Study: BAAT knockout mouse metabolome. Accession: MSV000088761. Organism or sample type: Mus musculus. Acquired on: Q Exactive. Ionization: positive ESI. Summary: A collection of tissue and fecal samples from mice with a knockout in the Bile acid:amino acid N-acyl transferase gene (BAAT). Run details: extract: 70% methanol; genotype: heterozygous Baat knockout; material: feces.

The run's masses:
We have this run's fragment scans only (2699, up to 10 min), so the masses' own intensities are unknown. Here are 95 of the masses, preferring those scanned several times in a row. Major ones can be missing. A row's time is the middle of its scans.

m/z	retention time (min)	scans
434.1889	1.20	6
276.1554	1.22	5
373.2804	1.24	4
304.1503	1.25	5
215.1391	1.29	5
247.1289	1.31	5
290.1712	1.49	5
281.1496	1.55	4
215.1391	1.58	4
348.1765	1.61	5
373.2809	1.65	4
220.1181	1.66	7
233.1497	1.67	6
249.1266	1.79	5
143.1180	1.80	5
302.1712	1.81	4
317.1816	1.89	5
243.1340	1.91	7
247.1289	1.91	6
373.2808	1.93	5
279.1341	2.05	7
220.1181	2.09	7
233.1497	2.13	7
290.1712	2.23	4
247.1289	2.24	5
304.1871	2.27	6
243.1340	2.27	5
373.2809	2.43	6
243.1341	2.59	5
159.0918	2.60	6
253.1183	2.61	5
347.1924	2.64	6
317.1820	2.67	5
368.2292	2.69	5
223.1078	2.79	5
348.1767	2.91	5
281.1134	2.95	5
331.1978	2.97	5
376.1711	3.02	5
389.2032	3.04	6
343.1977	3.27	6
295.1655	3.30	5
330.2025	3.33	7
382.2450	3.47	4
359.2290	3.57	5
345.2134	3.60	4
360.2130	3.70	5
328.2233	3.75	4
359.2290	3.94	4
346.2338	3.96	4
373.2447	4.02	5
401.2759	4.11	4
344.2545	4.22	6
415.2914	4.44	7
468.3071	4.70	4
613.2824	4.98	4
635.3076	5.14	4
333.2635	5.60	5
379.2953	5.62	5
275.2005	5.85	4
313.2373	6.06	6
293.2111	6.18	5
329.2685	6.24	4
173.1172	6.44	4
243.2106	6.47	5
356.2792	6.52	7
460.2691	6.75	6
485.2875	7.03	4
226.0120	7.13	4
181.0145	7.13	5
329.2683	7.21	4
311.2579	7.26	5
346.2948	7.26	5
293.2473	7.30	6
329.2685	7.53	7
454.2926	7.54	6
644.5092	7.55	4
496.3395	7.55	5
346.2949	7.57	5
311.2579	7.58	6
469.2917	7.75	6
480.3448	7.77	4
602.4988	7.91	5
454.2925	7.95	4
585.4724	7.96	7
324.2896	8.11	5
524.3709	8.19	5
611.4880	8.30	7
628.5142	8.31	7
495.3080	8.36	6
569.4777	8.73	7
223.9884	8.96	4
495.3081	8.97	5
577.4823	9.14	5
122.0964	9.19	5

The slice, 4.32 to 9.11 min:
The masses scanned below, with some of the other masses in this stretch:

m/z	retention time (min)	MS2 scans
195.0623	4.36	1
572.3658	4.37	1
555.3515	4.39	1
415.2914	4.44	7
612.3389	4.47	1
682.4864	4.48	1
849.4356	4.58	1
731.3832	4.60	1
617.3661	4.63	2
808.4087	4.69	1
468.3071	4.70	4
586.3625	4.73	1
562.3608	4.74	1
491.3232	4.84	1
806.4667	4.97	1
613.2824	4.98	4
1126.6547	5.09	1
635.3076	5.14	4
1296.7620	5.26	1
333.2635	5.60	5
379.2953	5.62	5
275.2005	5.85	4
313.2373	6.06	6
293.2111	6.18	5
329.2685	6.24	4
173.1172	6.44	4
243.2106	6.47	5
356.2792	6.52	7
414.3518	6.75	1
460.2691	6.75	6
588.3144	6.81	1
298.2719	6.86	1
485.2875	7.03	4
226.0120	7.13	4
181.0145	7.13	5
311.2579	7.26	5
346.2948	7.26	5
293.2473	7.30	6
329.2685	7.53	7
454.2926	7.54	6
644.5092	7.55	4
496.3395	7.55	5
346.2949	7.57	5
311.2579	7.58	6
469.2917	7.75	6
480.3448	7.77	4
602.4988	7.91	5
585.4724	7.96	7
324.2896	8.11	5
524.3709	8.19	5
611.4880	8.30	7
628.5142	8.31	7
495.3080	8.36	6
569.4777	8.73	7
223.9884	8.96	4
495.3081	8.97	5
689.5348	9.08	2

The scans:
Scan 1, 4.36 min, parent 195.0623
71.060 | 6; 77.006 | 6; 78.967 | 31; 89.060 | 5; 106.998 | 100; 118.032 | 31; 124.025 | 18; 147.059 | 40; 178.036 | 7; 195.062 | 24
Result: C6H15N2OS2+; most likely C6H14N2OS2 as [M+H]+. No structure assigned.
Assigned peaks:
  71.060 = C3H7N2+
  77.006 = C2H5OS+
  78.967 = CH3S2+
  106.998 = C3H7S2+ loss of C3H8N2O
  118.032 = C4H8NOS+ loss of C2H7NS
  124.025 = C3H10NS2+ loss of C3H5NO
  147.059 = C5H11N2OS+ loss of CH4S
  178.036 = C6H12NOS2+ loss of NH3
  195.062 = C6H15N2OS2+ (precursor)

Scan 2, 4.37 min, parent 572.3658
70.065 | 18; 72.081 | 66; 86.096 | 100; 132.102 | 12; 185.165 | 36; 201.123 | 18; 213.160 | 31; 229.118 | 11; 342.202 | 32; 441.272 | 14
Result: C27H50N5O8+; most likely C27H49N5O8 as [M+H]+. No structure assigned. Class: Carboxylic acids and derivatives.
Assigned peaks:
  70.065 = C4H8N+
  72.081 = C4H10N+
  86.096 = C5H12N+
  132.102 = C6H14NO2+
  185.165 = C10H21N2O+
  201.123 = C9H17N2O3+
  213.160 = C11H21N2O2+
  229.118 = C10H17N2O4+
  342.202 = C16H28N3O5+
  441.272 = C21H37N4O6+

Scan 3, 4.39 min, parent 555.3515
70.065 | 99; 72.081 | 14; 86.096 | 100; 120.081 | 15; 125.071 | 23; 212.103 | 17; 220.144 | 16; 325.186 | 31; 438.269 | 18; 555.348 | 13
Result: C26H47N6O7+; most likely C26H46N6O7 as [M+H]+. No structure assigned.
Assigned peaks:
  70.065 = C4H8N+
  72.081 = C4H10N+
  86.096 = C5H12N+
  120.081 = C8H10N+
  125.071 = C6H9N2O+
  212.103 = C9H14N3O3+
  220.144 = C12H18N3O+
  325.186 = C15H25N4O4+
  555.348 = C26H47N6O7+ (precursor)

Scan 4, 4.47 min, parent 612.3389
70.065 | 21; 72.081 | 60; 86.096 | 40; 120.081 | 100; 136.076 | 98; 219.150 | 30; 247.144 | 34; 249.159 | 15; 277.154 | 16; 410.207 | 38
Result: C32H46N5O7+; most likely C32H45N5O7 as [M+H]+. No structure assigned. Class: Polypeptides.
Assigned peaks:
  70.065 = C4H8N+
  72.081 = C4H10N+
  86.096 = C5H12N+
  120.081 = C8H10N+
  136.076 = C8H10NO+
  219.150 = C13H19N2O+
  247.144 = C14H19N2O2+
  249.159 = C14H21N2O2+
  277.154 = C15H21N2O3+
  410.207 = C23H28N3O4+

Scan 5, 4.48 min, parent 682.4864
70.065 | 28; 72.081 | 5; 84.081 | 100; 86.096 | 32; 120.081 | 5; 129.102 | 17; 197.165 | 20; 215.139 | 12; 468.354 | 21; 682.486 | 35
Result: By mass alone: 129.102 C6H13N2O+, 120.081 C8H10N+, 86.096 C5H12N+, 84.081 C5H10N+, 72.081 C4H10N+, 70.065 C4H8N+. Commonly read as 86.096 (leucine or isoleucine immonium), 84.081 (lysine or pipecolate immonium), 70.065 (proline immonium), though other structures fit. Formula: undetermined. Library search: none.

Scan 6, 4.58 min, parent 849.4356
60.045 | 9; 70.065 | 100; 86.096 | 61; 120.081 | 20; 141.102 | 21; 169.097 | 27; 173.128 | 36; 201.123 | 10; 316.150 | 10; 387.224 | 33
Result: C39H61N8O13+; most likely C39H60N8O13 as [M+H]+. No structure assigned. Class: Polypeptides.
Assigned peaks:
  60.045 = C2H6NO+
  70.065 = C4H8N+
  86.096 = C5H12N+
  120.081 = C8H10N+
  141.102 = C7H13N2O+
  169.097 = C8H13N2O2+
  173.128 = C8H17N2O2+
  201.123 = C9H17N2O3+
  316.150 = C13H22N3O6+

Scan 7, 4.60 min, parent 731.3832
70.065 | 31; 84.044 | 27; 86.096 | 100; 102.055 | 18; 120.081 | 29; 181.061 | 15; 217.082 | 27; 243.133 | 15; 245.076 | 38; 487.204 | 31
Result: By mass alone: 120.081 C8H10N+, 102.055 C4H8NO2+, 86.096 C5H12N+, 84.044 C4H6NO+, 70.065 C4H8N+. Commonly read as 120.081 (phenylalanine immonium), 86.096 (leucine or isoleucine immonium), 84.044 (glutamate or glutamine fragment), though other structures fit. Formula: undetermined. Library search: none.

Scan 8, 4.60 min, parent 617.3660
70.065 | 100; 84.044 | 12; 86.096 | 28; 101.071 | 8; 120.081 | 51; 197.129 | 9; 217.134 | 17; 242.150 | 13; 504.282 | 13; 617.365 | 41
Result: C31H49N6O7+; most likely C31H48N6O7 as [M+H]+. No structure assigned. Class: Polypeptides.
Assigned peaks:
  70.065 = C4H8N+
  84.044 = C4H6NO+
  86.096 = C5H12N+
  101.071 = C4H9N2O+
  120.081 = C8H10N+
  197.129 = C10H17N2O2+
  217.134 = C13H17N2O+
  242.150 = C11H20N3O3+
  504.282 = C25H38N5O6+
  617.365 = C31H49N6O7+ (precursor)

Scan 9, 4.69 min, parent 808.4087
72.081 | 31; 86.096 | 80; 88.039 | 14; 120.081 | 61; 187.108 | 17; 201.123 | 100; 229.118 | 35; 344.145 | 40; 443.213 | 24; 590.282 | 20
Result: C37H58N7O13+; most likely C37H57N7O13 as [M+H]+. No structure assigned. Class: Polypeptides.
Assigned peaks:
  72.081 = C4H10N+
  86.096 = C5H12N+
  88.039 = C3H6NO2+
  120.081 = C8H10N+
  187.108 = C8H15N2O3+
  201.123 = C9H17N2O3+
  229.118 = C10H17N2O4+
  344.145 = C14H22N3O7+

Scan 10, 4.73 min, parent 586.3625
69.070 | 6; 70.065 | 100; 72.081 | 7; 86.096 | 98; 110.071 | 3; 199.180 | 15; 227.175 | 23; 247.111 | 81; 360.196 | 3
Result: C28H52N5O6S+; most likely C28H51N5O6S as [M+H]+. No structure assigned. Class: Polypeptides.
Assigned peaks:
  69.070 = C5H9+
  70.065 = C4H8N+
  72.081 = C4H10N+
  86.096 = C5H12N+
  199.180 = C11H23N2O+
  227.175 = C12H23N2O2+

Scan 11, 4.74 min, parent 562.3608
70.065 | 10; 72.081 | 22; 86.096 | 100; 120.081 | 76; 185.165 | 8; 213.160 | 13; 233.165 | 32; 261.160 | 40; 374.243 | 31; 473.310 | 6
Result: C29H48N5O6+; most likely C29H47N5O6 as [M+H]+. No structure assigned.
Assigned peaks:
  70.065 = C4H8N+
  72.081 = C4H10N+
  86.096 = C5H12N+
  120.081 = C8H10N+
  185.165 = C10H21N2O+
  213.160 = C11H21N2O2+
  233.165 = C14H21N2O+
  261.160 = C15H21N2O2+
  374.243 = C21H32N3O3+

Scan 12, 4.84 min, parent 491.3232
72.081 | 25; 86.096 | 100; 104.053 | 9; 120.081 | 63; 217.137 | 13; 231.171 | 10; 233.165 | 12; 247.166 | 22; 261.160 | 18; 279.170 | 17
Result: C26H43N4O5+; most likely C26H42N4O5 as [M+H]+. No structure assigned. Class: Polypeptides.
Assigned peaks:
  72.081 = C4H10N+
  86.096 = C5H12N+
  120.081 = C8H10N+
  231.171 = C11H23N2O3+
  233.165 = C14H21N2O+
  247.166 = C11H23N2O4+
  261.160 = C15H21N2O2+
  279.170 = C15H23N2O3+

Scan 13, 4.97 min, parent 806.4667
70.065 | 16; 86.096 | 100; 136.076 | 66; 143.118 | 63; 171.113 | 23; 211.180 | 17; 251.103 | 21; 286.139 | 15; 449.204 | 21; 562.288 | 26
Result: By mass alone: 171.113 C8H15N2O2+, 143.118 C7H15N2O+, 136.076 C8H10NO+, 86.096 C5H12N+, 70.065 C4H8N+. Commonly read as 136.076 (tyrosine immonium), 86.096 (leucine or isoleucine immonium), 70.065 (proline immonium), though other structures fit. Formula: undetermined. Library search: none.

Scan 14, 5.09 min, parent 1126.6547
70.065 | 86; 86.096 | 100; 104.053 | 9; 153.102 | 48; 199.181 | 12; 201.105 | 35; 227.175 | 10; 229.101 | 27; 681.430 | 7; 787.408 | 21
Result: By mass alone: 153.102 C8H13N2O+, 86.096 C5H12N+, 70.065 C4H8N+. Commonly read as 86.096 (leucine or isoleucine immonium), 70.065 (proline immonium), though other structures fit. Formula: undetermined. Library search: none.

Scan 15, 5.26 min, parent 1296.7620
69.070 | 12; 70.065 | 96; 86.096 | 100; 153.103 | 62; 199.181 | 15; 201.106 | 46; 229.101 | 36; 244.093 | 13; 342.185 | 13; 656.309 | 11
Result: By mass alone: 153.103 C8H13N2O+, 86.096 C5H12N+, 70.065 C4H8N+, 69.070 C5H9+. Commonly read as 86.096 (leucine or isoleucine immonium), 70.065 (proline immonium), though other structures fit. Formula: undetermined. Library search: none.

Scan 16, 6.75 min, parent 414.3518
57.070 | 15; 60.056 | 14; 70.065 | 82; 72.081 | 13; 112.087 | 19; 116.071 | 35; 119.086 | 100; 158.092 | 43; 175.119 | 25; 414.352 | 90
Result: Tentatively C16:0 N-Acyl Arginine, CCCCCCCCCCCCCCCC(=O)NC(CCCN=C(N)N)C(=O)O or a related isomer (C22H44N4O3, [M+H]+). Class: Carboxylic acids and derivatives. The selected precursor is its M+1 isotope peak.

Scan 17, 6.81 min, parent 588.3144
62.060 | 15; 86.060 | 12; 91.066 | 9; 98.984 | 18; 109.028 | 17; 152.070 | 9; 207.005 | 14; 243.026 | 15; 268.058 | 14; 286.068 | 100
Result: Tentative composition C25H51NO12P+.
Assigned peaks:
  62.060 = C2H8NO+
  86.060 = C4H8NO+
  98.984 = H4O4P+
  109.028 = C6H5O2+
  207.005 = C6H8O6P+
  243.026 = C6H12O8P+
  268.058 = C8H15NO7P+
  286.068 = C8H17NO8P+

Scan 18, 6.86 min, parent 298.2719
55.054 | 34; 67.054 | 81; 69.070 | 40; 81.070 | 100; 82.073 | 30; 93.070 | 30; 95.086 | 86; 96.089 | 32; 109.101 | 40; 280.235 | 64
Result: By mass alone: 95.086 C7H11+, 93.070 C7H9+, 81.070 C6H9+, 69.070 C5H9+, 67.054 C5H7+, 55.054 C4H7+. Formula: undetermined. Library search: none.

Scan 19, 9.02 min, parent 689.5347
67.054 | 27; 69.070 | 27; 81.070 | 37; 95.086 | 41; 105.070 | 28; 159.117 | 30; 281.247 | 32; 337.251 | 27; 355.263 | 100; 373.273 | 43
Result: Formula candidates: C42H73O7+ 0.87. The first would be C42H72O7 as [M+H]+. If C42H73O7+: assigned ions: 373.273 C24H37O3+, 355.263 C24H35O2+, 337.251 C24H33O+, 281.247 C18H33O2+, 159.117 C12H15+, 105.070 C8H9+, 95.086 C7H11+, 81.070 C6H9+, 69.070 C5H9+, 67.054 C5H7+. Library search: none.

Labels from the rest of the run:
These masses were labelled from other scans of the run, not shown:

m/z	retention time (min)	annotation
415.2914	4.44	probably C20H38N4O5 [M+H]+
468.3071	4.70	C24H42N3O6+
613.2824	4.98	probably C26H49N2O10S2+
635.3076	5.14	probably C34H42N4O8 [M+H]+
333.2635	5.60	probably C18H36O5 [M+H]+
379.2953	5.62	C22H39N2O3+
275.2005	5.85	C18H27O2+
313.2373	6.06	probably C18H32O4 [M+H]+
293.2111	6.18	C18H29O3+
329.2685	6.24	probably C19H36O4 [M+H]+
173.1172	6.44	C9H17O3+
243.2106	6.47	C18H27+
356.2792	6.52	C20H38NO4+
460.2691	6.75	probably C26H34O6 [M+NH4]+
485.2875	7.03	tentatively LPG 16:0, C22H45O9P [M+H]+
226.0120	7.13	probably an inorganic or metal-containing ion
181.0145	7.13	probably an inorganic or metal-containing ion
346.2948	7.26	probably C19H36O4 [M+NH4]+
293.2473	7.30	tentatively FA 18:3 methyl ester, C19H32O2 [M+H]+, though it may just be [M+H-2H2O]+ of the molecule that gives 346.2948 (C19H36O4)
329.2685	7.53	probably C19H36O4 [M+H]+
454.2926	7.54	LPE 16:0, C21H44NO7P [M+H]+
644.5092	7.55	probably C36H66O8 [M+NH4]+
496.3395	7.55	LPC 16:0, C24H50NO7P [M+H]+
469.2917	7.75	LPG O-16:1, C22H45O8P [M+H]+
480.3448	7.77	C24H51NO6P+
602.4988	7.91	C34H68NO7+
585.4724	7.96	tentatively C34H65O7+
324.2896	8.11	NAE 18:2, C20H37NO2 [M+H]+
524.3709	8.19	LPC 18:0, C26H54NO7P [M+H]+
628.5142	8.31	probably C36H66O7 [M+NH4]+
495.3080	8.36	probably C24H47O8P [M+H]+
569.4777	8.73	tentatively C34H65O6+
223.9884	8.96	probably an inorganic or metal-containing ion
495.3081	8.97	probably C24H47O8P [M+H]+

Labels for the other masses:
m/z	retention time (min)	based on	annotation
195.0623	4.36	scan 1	probably C6H14N2OS2 [M+H]+
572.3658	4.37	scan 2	probably C27H49N5O8 [M+H]+
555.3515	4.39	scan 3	probably C26H46N6O7 [M+H]+
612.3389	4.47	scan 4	probably C32H45N5O7 [M+H]+
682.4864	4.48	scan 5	not assigned
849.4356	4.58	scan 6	probably C39H60N8O13 [M+H]+
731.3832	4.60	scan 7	not assigned
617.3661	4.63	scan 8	probably C31H48N6O7 [M+H]+
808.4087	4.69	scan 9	probably C37H57N7O13 [M+H]+
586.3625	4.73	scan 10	probably C28H51N5O6S [M+H]+
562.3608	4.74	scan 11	probably C29H47N5O6 [M+H]+
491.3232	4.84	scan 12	probably C26H42N4O5 [M+H]+
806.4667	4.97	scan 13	not assigned
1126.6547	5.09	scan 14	not assigned
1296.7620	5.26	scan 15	not assigned
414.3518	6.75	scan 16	perhaps an isotope peak of C22H45N4O3+
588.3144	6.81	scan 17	tentatively C25H51NO12P+
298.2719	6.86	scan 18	not assigned
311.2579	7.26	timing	probably [M+H-H2O]+ of the molecule that gives 346.2948 (C19H36O4)
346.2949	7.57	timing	probably [M+NH4]+ of the molecule that gives 329.2685 (C19H36O4)
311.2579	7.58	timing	probably [M+H-H2O]+ of the molecule that gives 329.2685 (C19H36O4)
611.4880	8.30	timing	probably [M+H]+ of the molecule that gives 628.5142 (C36H66O7)
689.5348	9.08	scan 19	not assigned

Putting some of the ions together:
- At 7.26 min, 2 masses probably come from one molecule, C19H36O4: 346.2948 [M+NH4]+ and 311.2579 [M+H-H2O]+.
- At 7.53 min, 3 masses probably come from one molecule, C19H36O4: 329.2685 [M+H]+, 346.2949 [M+NH4]+ and 311.2579 [M+H-H2O]+.
- At 8.31 min, 2 masses probably come from one molecule, C36H66O7: 628.5142 [M+NH4]+ and 611.4880 [M+H]+.